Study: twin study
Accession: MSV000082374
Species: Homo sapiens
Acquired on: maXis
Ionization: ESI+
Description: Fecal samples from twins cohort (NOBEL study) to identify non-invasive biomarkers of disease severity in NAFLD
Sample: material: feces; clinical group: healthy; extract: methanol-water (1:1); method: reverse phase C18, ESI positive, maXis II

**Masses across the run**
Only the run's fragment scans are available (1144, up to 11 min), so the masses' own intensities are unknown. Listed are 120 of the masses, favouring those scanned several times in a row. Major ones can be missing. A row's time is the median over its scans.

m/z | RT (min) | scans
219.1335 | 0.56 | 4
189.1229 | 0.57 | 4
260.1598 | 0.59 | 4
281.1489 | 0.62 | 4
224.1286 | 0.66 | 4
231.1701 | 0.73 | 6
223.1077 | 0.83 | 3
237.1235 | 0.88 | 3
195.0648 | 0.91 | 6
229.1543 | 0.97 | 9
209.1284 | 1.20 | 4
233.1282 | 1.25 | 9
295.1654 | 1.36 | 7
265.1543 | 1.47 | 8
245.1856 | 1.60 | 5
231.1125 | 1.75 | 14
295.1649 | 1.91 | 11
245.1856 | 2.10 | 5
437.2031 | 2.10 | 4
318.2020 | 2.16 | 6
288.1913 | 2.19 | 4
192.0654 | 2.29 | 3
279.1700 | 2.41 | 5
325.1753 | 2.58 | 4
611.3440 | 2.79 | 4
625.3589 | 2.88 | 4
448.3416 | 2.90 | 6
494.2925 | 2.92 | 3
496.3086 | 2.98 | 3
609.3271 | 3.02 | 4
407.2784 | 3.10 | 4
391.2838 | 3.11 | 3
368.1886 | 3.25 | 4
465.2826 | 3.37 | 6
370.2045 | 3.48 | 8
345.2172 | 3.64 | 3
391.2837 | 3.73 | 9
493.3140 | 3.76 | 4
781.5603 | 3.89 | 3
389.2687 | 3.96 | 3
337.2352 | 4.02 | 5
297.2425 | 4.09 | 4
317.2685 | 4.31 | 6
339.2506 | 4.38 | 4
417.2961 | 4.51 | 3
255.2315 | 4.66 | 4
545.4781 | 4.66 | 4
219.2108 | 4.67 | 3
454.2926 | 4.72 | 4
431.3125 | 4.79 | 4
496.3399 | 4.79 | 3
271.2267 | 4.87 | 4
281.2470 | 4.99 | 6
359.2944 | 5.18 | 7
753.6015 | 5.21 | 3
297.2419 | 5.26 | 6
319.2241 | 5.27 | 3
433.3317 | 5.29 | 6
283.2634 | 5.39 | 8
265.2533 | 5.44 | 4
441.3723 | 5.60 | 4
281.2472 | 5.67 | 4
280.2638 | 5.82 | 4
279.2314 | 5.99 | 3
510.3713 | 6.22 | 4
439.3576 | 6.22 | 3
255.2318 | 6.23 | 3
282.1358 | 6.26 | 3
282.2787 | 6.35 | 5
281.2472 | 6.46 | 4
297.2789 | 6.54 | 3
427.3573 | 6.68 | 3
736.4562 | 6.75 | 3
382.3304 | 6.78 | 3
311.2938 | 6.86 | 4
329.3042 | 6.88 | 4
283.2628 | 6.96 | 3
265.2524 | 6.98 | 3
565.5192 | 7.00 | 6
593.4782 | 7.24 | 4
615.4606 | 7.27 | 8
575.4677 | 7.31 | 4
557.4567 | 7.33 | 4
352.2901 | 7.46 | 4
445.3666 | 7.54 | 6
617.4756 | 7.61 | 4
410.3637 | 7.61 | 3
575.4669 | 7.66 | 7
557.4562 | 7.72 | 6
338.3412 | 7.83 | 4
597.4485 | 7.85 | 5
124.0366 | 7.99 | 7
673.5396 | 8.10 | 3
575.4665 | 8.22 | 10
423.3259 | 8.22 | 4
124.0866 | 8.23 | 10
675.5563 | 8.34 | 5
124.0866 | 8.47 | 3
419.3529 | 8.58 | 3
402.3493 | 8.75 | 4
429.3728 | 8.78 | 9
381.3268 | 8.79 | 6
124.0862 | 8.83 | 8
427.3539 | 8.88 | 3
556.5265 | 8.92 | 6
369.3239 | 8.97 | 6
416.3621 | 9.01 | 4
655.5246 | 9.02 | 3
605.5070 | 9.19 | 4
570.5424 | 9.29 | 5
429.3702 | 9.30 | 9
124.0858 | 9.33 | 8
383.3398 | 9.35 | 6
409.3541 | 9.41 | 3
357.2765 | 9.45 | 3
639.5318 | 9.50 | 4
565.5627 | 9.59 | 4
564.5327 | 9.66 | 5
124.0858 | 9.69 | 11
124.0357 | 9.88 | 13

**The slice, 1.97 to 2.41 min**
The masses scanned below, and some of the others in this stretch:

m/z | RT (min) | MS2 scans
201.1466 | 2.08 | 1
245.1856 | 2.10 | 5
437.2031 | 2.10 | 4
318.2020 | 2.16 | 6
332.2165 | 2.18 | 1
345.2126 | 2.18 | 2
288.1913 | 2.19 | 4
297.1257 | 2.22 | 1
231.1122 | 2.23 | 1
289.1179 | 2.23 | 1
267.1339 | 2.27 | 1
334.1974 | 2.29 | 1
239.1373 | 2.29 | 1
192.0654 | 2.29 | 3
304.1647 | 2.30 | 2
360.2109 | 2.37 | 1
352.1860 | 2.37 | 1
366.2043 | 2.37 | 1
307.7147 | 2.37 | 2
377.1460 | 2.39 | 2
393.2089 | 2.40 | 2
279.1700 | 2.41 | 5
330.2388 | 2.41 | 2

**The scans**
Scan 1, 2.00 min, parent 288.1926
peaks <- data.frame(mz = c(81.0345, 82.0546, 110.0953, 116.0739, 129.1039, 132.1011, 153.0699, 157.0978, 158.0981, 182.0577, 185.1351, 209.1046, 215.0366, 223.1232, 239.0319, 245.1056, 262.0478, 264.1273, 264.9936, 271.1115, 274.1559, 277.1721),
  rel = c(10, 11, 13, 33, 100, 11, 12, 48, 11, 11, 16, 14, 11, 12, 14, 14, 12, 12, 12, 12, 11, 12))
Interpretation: The ion is C13H26N3O4+. A better scan would help confirm this. Much of the strong signal is not assigned to this ion.

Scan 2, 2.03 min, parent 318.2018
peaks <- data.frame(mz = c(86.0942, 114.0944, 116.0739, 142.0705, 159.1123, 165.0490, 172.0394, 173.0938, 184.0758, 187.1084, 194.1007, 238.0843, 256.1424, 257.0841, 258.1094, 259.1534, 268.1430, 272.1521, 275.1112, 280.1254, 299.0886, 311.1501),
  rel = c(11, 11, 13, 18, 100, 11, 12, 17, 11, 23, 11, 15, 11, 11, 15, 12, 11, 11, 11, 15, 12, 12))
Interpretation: Ion formula probably C14H28N3O5+. A better scan would help confirm this.

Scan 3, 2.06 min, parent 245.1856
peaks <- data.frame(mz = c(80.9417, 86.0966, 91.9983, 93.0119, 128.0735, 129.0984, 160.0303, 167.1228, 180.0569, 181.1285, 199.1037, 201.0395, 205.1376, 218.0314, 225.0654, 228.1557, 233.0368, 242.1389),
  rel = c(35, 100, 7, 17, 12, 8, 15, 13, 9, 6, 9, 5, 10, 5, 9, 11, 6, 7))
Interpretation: Ion formula probably C12H25N2O3+.

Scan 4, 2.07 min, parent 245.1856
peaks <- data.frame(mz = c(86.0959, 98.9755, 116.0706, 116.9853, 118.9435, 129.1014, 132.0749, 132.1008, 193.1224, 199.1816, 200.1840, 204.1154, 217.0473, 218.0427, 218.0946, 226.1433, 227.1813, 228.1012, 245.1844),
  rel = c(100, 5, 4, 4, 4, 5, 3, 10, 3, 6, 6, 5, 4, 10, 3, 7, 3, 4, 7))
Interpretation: [M+H]+ of C12H24N2O3; a weak lead is Leucylleucine, CC(C)CC(N)C(=O)NC(CC(C)C)C(=O)O or something close to it. Likely class: Carboxylic acids and derivatives. A better scan would help confirm this.
Chance of each structure for C12H24N2O3 [M+H]+:
Leucylleucine, CC(C)CC(N)C(=O)NC(CC(C)C)C(=O)O 0.20
H-Leu-Ile-OH, CCC(C)C(NC(=O)C(N)CC(C)C)C(=O)O 0.09
H-Ile-Leu-OH, CCC(C)C(N)C(=O)NC(CC(C)C)C(=O)O 0.04
other 0.67
Peak assignments:
86.0959: C5H12N+ (loss of C7H13NO3)
129.1014: C6H13N2O+ (loss of C6H12O2)
132.1008: C6H14NO2+ (loss of C6H11NO)
245.1844: C12H25N2O3+ precursor

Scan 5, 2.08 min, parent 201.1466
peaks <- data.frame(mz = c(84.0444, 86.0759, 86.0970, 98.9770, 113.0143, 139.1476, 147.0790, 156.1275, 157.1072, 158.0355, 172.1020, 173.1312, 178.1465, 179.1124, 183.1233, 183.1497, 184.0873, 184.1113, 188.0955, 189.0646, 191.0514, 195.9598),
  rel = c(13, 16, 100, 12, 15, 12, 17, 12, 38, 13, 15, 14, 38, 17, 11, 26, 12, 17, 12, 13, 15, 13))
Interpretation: Low-mass fragments fit 139.1476 C10H19+. Formula: undetermined. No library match.

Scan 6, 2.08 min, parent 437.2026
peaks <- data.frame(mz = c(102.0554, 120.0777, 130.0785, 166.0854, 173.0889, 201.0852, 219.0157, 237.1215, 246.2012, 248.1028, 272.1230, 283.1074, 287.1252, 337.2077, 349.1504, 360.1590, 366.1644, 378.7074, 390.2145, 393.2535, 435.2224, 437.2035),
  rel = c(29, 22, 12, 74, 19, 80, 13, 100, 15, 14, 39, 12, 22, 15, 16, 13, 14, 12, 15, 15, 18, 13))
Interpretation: Ion formula probably C20H29N4O7+.
Peak assignments:
102.0554: C4H8NO2+
130.0785: C10H10+•
166.0854: C9H12NO2+
201.0852: C8H13N2O4+
237.1215: C12H17N2O3+
248.1028: C12H14N3O3+ (loss of C8H15NO4)
272.1230: C11H18N3O5+ (loss of C9H11NO2)
287.1252: C15H17N3O3+•
349.1504: C16H21N4O5+ (loss of C4H8O2)
366.1644: C17H24N3O6+ (loss of C3H5NO)
437.2035: C20H29N4O7+ precursor

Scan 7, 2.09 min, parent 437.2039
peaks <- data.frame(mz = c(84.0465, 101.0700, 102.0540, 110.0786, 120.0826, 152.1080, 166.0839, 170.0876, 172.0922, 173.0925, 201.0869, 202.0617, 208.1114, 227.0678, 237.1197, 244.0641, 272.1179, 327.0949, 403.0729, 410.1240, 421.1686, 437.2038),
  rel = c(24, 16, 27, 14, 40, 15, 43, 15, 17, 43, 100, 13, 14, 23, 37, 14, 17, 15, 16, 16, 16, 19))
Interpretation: Ion formula probably C20H29N4O7+. A better scan would help confirm this.
Peak assignments:
101.0700: C4H9N2O+
102.0540: C4H8NO2+
173.0925: C7H13N2O3+
201.0869: C8H13N2O4+
208.1114: C15H14N+
227.0678: C12H9N3O2+•
237.1197: C7H17N4O5+
272.1179: C18H14N3+
421.1686: C19H25N4O7+ (loss of CH4)
437.2038: C20H29N4O7+ precursor

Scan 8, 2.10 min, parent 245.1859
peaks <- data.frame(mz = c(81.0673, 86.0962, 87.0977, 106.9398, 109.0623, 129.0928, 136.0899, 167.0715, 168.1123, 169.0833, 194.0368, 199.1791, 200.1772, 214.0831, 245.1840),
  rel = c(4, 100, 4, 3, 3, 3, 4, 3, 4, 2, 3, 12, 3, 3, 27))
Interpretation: Likely formula C12H24N2O3 ([M+H]+, ion C12H25N2O3+). Likely class: Carboxylic acids and derivatives. A better scan would help confirm this.
Chance of each structure for C12H24N2O3 [M+H]+:
Leucylleucine, CC(C)CC(N)C(=O)NC(CC(C)C)C(=O)O 0.25
H-Leu-Ile-OH, CCC(C)C(NC(=O)C(N)CC(C)C)C(=O)O 0.11
Isoleucylisoleucine, CCC(C)C(N)C(=O)NC(C(=O)O)C(C)CC 0.05
H-Ile-Leu-OH, CCC(C)C(N)C(=O)NC(CC(C)C)C(=O)O 0.04
other 0.55
Peak assignments:
86.0962: C5H12N+ (loss of C7H13NO3)
199.1791: C11H23N2O+ (loss of CH2O2)
245.1840: C12H25N2O3+ precursor

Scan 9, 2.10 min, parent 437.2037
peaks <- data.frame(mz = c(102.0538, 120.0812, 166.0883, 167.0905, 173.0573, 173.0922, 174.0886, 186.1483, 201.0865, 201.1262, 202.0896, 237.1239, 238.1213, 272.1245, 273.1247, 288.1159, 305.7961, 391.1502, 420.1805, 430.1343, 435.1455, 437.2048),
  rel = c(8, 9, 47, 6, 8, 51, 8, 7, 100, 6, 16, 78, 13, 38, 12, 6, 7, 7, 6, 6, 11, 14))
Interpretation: Ion formula probably C20H29N4O7+.
Chance of each structure for C20H28N4O7 [M+H]+:
CC(N)C(=O)NC(CCC(=O)O)C(=O)NC(C)C(=O)NC(Cc1ccccc1)C(=O)O (in silico) 0.10
other 0.90
Peak assignments:
102.0538: C4H8NO2+
120.0812: C8H10N+
173.0922: C7H13N2O3+
186.1483: C10H20NO2+
201.0865: C8H13N2O4+
201.1262: C14H17O+
237.1239: C12H17N2O3+
238.1213: C16H16NO+ (loss of C4H13N3O6)
272.1245: C11H18N3O5+ (loss of C9H11NO2)
273.1247: C18H15N3+•
391.1502: C19H23N2O7+ (loss of CH6N2)
437.2048: C20H29N4O7+ precursor

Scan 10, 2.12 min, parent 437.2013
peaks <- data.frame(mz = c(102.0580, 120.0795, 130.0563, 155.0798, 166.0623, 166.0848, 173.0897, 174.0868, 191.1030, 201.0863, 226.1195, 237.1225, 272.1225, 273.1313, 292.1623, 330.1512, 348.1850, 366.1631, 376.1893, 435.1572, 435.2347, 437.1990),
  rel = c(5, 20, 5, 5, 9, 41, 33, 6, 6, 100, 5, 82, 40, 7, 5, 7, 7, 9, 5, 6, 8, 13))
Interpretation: Likely formula C20H28N4O7 ([M+H]+, ion C20H29N4O7+).
Chance of each structure for C20H28N4O7 [M+H]+:
CC(N)C(=O)NC(CCC(=O)O)C(=O)NC(C)C(=O)NC(Cc1ccccc1)C(=O)O (in silico) 0.06
CC(NC(=O)C(N)CCC(=O)O)C(=O)NC(C)C(=O)NC(Cc1ccccc1)C(=O)O (in silico) 0.04
other 0.90
Peak assignments:
120.0795: C8H10N+
174.0868: C6H12N3O3+
191.1030: C7H15N2O4+
201.0863: C8H13N2O4+
237.1225: C12H17N2O3+
272.1225: C11H18N3O5+ (loss of C9H11NO2)
366.1631: C17H24N3O6+ (loss of C3H5NO)
437.1990: C20H29N4O7+ precursor

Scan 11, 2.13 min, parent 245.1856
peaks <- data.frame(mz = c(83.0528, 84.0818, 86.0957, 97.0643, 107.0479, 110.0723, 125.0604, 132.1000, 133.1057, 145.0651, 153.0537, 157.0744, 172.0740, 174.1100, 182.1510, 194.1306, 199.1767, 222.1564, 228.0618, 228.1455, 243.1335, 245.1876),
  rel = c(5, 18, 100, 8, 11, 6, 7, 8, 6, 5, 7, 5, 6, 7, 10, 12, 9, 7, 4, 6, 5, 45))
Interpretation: [M+H]+ of C12H24N2O3; a weak lead is Leucylleucine, CC(C)CC(N)C(=O)NC(CC(C)C)C(=O)O or something close to it.
Chance of each structure for C12H24N2O3 [M+H]+:
Leucylleucine, CC(C)CC(N)C(=O)NC(CC(C)C)C(=O)O 0.23
H-Leu-Ile-OH, CCC(C)C(NC(=O)C(N)CC(C)C)C(=O)O 0.10
H-Ile-Leu-OH, CCC(C)C(N)C(=O)NC(CC(C)C)C(=O)O 0.04
other 0.63
Peak assignments:
86.0957: C5H12N+ (loss of C7H13NO3)
97.0643: C6H9O+ (loss of C6H16N2O2)
107.0479: C7H7O+
125.0604: C7H9O2+
194.1306: C12H18O2+•
245.1876: C12H25N2O3+ precursor

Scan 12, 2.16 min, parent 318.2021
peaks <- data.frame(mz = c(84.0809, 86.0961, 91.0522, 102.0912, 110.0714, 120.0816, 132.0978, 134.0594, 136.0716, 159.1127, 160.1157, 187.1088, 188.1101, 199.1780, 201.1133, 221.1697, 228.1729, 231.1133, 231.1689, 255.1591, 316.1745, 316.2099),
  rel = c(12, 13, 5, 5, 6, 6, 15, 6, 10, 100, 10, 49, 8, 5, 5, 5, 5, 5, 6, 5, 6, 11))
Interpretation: Likely formula C14H27N3O5 ([M+H]+, ion C14H28N3O5+). A better scan would help confirm this.
Chance of each structure for C14H27N3O5 [M+H]+:
Ser-Val-Ile, CCC(C)C(NC(=O)C(NC(=O)C(N)CO)C(C)C)C(=O)O 0.16
Ser-Ile-Val, CCC(C)C(NC(=O)C(N)CO)C(=O)NC(C(=O)O)C(C)C 0.09
Ser-Leu-Val, CC(C)CC(NC(=O)C(N)CO)C(=O)NC(C(=O)O)C(C)C 0.08
Ser-Val-Leu, CC(C)CC(NC(=O)C(NC(=O)C(N)CO)C(C)C)C(=O)O 0.06
Leu-Ser-Val, CC(C)CC(N)C(=O)NC(CO)C(=O)NC(C(=O)O)C(C)C 0.06
other 0.55
Peak assignments:
84.0809: C5H10N+
86.0961: C5H12N+
102.0912: C5H12NO+
110.0714: C5H8N3+
134.0594: C8H8NO+
136.0716: C3H10N3O3+ (loss of C11H18O2)
159.1127: C7H15N2O2+ (loss of C7H13NO3)
187.1088: C11H13N3+•
231.1689: C11H23N2O3+ (loss of C3H5NO2)

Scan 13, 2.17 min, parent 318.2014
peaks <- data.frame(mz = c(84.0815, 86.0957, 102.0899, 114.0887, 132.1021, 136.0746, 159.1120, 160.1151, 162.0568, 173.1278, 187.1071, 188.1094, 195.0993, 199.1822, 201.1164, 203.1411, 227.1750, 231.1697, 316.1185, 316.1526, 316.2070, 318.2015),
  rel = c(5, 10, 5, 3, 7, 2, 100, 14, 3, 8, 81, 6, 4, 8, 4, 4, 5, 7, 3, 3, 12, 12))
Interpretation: Likely formula C14H27N3O5 ([M+H]+, ion C14H28N3O5+). Likely class: Carboxylic acids and derivatives.
Chance of each structure for C14H27N3O5 [M+H]+:
Ser-Val-Leu, CC(C)CC(NC(=O)C(NC(=O)C(N)CO)C(C)C)C(=O)O 0.25
Ser-Val-Ile, CCC(C)C(NC(=O)C(NC(=O)C(N)CO)C(C)C)C(=O)O 0.12
other 0.63
Peak assignments:
84.0815: C5H10N+
86.0957: C5H12N+
132.1021: C6H14NO2+ (loss of C8H14N2O3)
159.1120: C7H15N2O2+ (loss of C7H13NO3)
173.1278: C8H17N2O2+ (loss of C6H11NO3)
187.1071: C8H15N2O3+ (loss of C6H13NO2)
227.1750: C12H23N2O2+ (loss of C2H5NO3)
231.1697: C11H23N2O3+ (loss of C3H5NO2)
318.2015: C14H28N3O5+ precursor

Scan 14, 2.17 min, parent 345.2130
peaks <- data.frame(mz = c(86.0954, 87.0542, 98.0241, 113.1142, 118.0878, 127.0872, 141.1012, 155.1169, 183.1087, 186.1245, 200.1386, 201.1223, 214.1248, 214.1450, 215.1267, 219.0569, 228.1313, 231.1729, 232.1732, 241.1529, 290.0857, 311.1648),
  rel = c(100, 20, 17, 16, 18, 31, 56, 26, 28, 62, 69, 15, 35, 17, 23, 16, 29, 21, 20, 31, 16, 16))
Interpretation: Ion formula probably C15H29N4O5+. A better scan would help confirm this.
Chance of each structure for C15H28N4O5 [M+H]+:
Asn-Ile-Val, CCC(C)C(NC(=O)C(N)CC(N)=O)C(=O)NC(C(=O)O)C(C)C 0.04
Val-Asn-Ile, CCC(C)C(NC(=O)C(CC(N)=O)NC(=O)C(N)C(C)C)C(=O)O 0.04
COC(=O)C(C)(C)NC(=O)C(CC(C)C)NC(=O)CNC(=O)CN 0.03
Asn-Val-Ile, CCC(C)C(NC(=O)C(NC(=O)C(N)CC(N)=O)C(C)C)C(=O)O 0.03
other 0.86
Peak assignments:
86.0954: C5H12N+
87.0542: C3H7N2O+
98.0241: C4H4NO2+
127.0872: C6H11N2O+
141.1012: C7H13N2O+
155.1169: C8H15N2O+ (loss of C7H14N2O4)
183.1087: C4H15N4O4+ (loss of C11H14O)
200.1386: C9H18N3O2+ (loss of C6H11NO3)
201.1223: C9H17N2O3+ (loss of C6H12N2O2)
214.1450: C14H18N2+•
215.1267: C11H19O4+ (loss of C4H10N4O)
231.1729: C14H21N3+•
241.1529: C12H21N2O3+ (loss of C3H8N2O2)

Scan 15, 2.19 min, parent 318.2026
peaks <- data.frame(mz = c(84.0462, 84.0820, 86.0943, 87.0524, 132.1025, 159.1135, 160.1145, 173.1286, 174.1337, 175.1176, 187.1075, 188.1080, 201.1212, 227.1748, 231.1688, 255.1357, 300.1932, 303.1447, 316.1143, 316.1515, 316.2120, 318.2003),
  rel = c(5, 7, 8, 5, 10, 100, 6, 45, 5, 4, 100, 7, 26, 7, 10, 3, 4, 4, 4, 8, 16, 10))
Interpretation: Likely formula C14H27N3O5 ([M+H]+, ion C14H28N3O5+). A better scan would help confirm this.
Chance of each structure for C14H27N3O5 [M+H]+:
Ser-Ile-Val, CCC(C)C(NC(=O)C(N)CO)C(=O)NC(C(=O)O)C(C)C 0.14
Ser-Leu-Val, CC(C)CC(NC(=O)C(N)CO)C(=O)NC(C(=O)O)C(C)C 0.09
Ser-Val-Ile, CCC(C)C(NC(=O)C(NC(=O)C(N)CO)C(C)C)C(=O)O 0.07
Leu-Ser-Val, CC(C)CC(N)C(=O)NC(CO)C(=O)NC(C(=O)O)C(C)C 0.06
Ile-Ser-Val, CCC(C)C(N)C(=O)NC(CO)C(=O)NC(C(=O)O)C(C)C 0.03
other 0.61
Peak assignments:
132.1025: C6H14NO2+ (loss of C8H14N2O3)
159.1135: C7H15N2O2+ (loss of C7H13NO3)
173.1286: C8H17N2O2+ (loss of C6H11NO3)
187.1075: C8H15N2O3+ (loss of C6H13NO2)
227.1748: C12H23N2O2+ (loss of C2H5NO3)
231.1688: C11H23N2O3+ (loss of C3H5NO2)
318.2003: C14H28N3O5+ precursor

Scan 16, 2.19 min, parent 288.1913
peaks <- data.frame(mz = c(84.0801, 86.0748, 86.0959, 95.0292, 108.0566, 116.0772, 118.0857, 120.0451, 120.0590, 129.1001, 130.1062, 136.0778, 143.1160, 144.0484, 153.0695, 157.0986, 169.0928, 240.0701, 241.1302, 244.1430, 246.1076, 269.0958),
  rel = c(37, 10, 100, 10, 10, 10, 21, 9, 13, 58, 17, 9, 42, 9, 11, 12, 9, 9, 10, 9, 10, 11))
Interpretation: Ion formula probably C13H26N3O4+.
Chance of each structure for C13H25N3O4 [M+H]+:
Gly-Ile-Val, CCC(C)C(NC(=O)CN)C(=O)NC(C(=O)O)C(C)C 0.12
Val-Gly-Ile, CCC(C)C(NC(=O)CNC(=O)C(N)C(C)C)C(=O)O 0.05
Gly-Val-Leu, CC(C)CC(NC(=O)C(NC(=O)CN)C(C)C)C(=O)O 0.05
Gly-Leu-Val, CC(C)CC(NC(=O)CN)C(=O)NC(C(=O)O)C(C)C 0.04
other 0.74
Peak assignments:
84.0801: C5H10N+
86.0959: C5H12N+
108.0566: C7H8O+•
118.0857: C5H12NO2+ (loss of C8H14N2O2)
120.0451: C7H6NO+
153.0695: C12H9+
241.1302: C12H19NO4+•

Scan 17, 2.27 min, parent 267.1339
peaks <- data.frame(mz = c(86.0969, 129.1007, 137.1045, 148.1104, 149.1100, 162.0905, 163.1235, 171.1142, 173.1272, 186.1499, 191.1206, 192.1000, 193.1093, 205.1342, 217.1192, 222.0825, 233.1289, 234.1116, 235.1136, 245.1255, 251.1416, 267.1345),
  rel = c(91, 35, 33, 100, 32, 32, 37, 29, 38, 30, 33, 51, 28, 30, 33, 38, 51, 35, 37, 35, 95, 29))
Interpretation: Ion formula probably C13H19N2O4+. The call may need more than this one scan.

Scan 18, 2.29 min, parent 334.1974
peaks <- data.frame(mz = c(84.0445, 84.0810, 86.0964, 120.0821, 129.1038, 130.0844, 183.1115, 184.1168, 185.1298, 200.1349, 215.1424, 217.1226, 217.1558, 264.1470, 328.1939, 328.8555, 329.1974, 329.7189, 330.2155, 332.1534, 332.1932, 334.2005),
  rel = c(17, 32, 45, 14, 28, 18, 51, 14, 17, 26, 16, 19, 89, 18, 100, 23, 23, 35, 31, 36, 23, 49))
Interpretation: Low-mass fragments fit 86.0964 C5H12N+, 84.0810 C5H10N+, 84.0445 C4H6NO+. Possible markers: 86.0964 (leucine or isoleucine immonium), 84.0810 (lysine or pipecolate immonium), 84.0445 (glutamate or glutamine fragment). Formula: undetermined. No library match.

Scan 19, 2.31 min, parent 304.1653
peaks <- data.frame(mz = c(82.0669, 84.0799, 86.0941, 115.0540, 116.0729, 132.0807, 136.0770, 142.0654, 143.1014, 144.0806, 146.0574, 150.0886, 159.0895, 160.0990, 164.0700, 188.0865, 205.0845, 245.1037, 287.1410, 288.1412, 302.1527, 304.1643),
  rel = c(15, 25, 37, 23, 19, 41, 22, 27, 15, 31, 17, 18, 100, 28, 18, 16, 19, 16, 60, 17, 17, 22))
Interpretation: Likely formula C16H21N3O3 ([M+H]+, ion C16H22N3O3+).

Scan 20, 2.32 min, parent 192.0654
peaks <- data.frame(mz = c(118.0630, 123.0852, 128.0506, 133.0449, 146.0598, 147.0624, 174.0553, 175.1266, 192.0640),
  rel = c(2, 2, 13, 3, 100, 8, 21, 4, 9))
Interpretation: [M+H]+ of C10H9NO3; best candidate, uncertain: (2-oxo-2,3-dihydro-1H-indol-3-yl)acetic acid, O=C(O)CC1C(O)=Nc2ccccc21. A better scan would help confirm this.
Chance of each structure for C10H9NO3 [M+H]+:
(2-oxo-2,3-dihydro-1H-indol-3-yl)acetic acid, O=C(O)CC1C(O)=Nc2ccccc21 0.57
5-hydroxyindole-3-acetic acid, O=C(O)Cc1c[nH]c2ccc(O)cc12 0.04
other 0.39
Peak assignments:
146.0598: C9H8NO+ (loss of CH2O2)
174.0553: C10H8NO2+ (loss of H2O)
192.0640: C10H10NO3+ precursor

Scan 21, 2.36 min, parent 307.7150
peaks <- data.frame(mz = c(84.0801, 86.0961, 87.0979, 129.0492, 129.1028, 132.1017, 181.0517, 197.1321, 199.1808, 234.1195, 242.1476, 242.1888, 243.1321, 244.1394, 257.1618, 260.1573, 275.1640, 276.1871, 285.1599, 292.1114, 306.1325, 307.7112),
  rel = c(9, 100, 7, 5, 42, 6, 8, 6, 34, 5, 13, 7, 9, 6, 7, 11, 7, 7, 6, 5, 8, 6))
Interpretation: Low-mass fragments fit 86.0961 C5H12N+, 84.0801 C5H10N+. Possible markers: 86.0961 (leucine or isoleucine immonium). Formula: undetermined. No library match.

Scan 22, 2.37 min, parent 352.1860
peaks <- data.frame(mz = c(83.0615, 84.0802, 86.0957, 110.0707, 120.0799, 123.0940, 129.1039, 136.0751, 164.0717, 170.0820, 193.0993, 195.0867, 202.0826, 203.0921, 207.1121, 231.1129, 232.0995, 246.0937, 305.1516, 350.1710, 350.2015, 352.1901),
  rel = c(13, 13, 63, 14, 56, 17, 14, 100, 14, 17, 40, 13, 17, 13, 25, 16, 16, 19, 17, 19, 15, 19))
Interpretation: Ion formula probably C17H26N3O5+.
Chance of each structure for C17H25N3O5 [M+H]+:
Gly-Tyr-Leu, CC(C)CC(NC(=O)C(Cc1ccc(O)cc1)NC(=O)CN)C(=O)O 0.21
Gly-Tyr-Ile, CCC(C)C(NC(=O)C(Cc1ccc(O)cc1)NC(=O)CN)C(=O)O 0.09
Tyr-Gly-Leu, CC(C)CC(NC(=O)CNC(=O)C(N)Cc1ccc(O)cc1)C(=O)O 0.06
Tyr-Gly-Ile, CCC(C)C(NC(=O)CNC(=O)C(N)Cc1ccc(O)cc1)C(=O)O 0.04
other 0.60
Peak assignments:
84.0802: C5H10N+
86.0957: C5H12N+
110.0707: C5H8N3+
120.0799: C8H10N+
136.0751: C8H10NO+
202.0826: C7H12N3O4+ (loss of C10H14O)
203.0921: C9H15O5+ (loss of C8H11N3)
207.1121: C11H15N2O2+ (loss of C6H11NO3)
231.1129: C13H15N2O2+ (loss of C4H11NO3)
232.0995: C16H12N2+•
352.1901: C17H26N3O5+ precursor

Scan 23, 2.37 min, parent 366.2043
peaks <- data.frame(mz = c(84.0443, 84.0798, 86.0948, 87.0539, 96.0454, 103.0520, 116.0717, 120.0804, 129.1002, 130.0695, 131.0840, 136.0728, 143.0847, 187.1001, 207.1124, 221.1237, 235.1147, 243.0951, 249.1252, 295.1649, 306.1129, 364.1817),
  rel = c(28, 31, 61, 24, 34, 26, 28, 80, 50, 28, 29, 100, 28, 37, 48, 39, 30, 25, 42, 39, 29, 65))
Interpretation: Low-mass fragments fit 143.0847 C11H11+, 120.0804 C8H10N+, 84.0798 C5H10N+, 84.0443 C4H6NO+. Possible markers: 120.0804 (phenylalanine immonium), 84.0798 (lysine or pipecolate immonium), 84.0443 (glutamate or glutamine fragment). Formula: undetermined. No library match.

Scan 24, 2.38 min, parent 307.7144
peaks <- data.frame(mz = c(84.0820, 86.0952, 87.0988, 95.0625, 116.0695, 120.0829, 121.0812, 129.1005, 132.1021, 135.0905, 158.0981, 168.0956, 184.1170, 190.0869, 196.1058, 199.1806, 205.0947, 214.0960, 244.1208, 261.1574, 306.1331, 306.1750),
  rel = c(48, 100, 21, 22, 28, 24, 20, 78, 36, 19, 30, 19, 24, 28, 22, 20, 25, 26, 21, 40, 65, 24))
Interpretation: Low-mass fragments fit 86.0952 C5H12N+. Possible markers: 86.0952 (leucine or isoleucine immonium). Formula: undetermined. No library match.

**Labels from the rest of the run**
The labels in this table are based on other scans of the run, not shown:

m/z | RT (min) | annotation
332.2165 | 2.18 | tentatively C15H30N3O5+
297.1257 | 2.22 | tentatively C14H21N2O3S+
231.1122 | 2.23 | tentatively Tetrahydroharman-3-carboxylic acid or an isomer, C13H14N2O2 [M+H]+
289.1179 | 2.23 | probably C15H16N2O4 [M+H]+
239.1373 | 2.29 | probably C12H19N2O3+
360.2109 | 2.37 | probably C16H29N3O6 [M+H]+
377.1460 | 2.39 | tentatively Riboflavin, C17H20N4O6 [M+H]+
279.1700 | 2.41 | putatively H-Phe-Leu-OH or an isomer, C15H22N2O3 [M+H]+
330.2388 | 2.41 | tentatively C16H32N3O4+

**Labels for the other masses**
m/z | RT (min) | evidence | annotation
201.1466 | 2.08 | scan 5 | unknown
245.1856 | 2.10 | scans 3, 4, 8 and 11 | tentatively Leucylleucine or an isomer, C12H24N2O3 [M+H]+
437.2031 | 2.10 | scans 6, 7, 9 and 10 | probably C20H28N4O7 [M+H]+
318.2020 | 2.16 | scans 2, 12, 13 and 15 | probably C14H27N3O5 [M+H]+
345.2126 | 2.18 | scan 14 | tentatively C15H29N4O5+
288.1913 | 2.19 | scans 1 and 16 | probably C13H26N3O4+ (the spectrum may be mixed)
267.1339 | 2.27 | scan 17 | tentatively C13H19N2O4+
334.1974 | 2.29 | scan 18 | unknown
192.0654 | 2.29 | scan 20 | tentatively (2-oxo-2,3-dihydro-1H-indol-3-yl)acetic acid, C10H9NO3 [M+H]+
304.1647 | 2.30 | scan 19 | probably C16H21N3O3 [M+H]+
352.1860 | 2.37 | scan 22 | tentatively C17H26N3O5+
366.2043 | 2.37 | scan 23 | unknown
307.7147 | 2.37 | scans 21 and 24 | unknown
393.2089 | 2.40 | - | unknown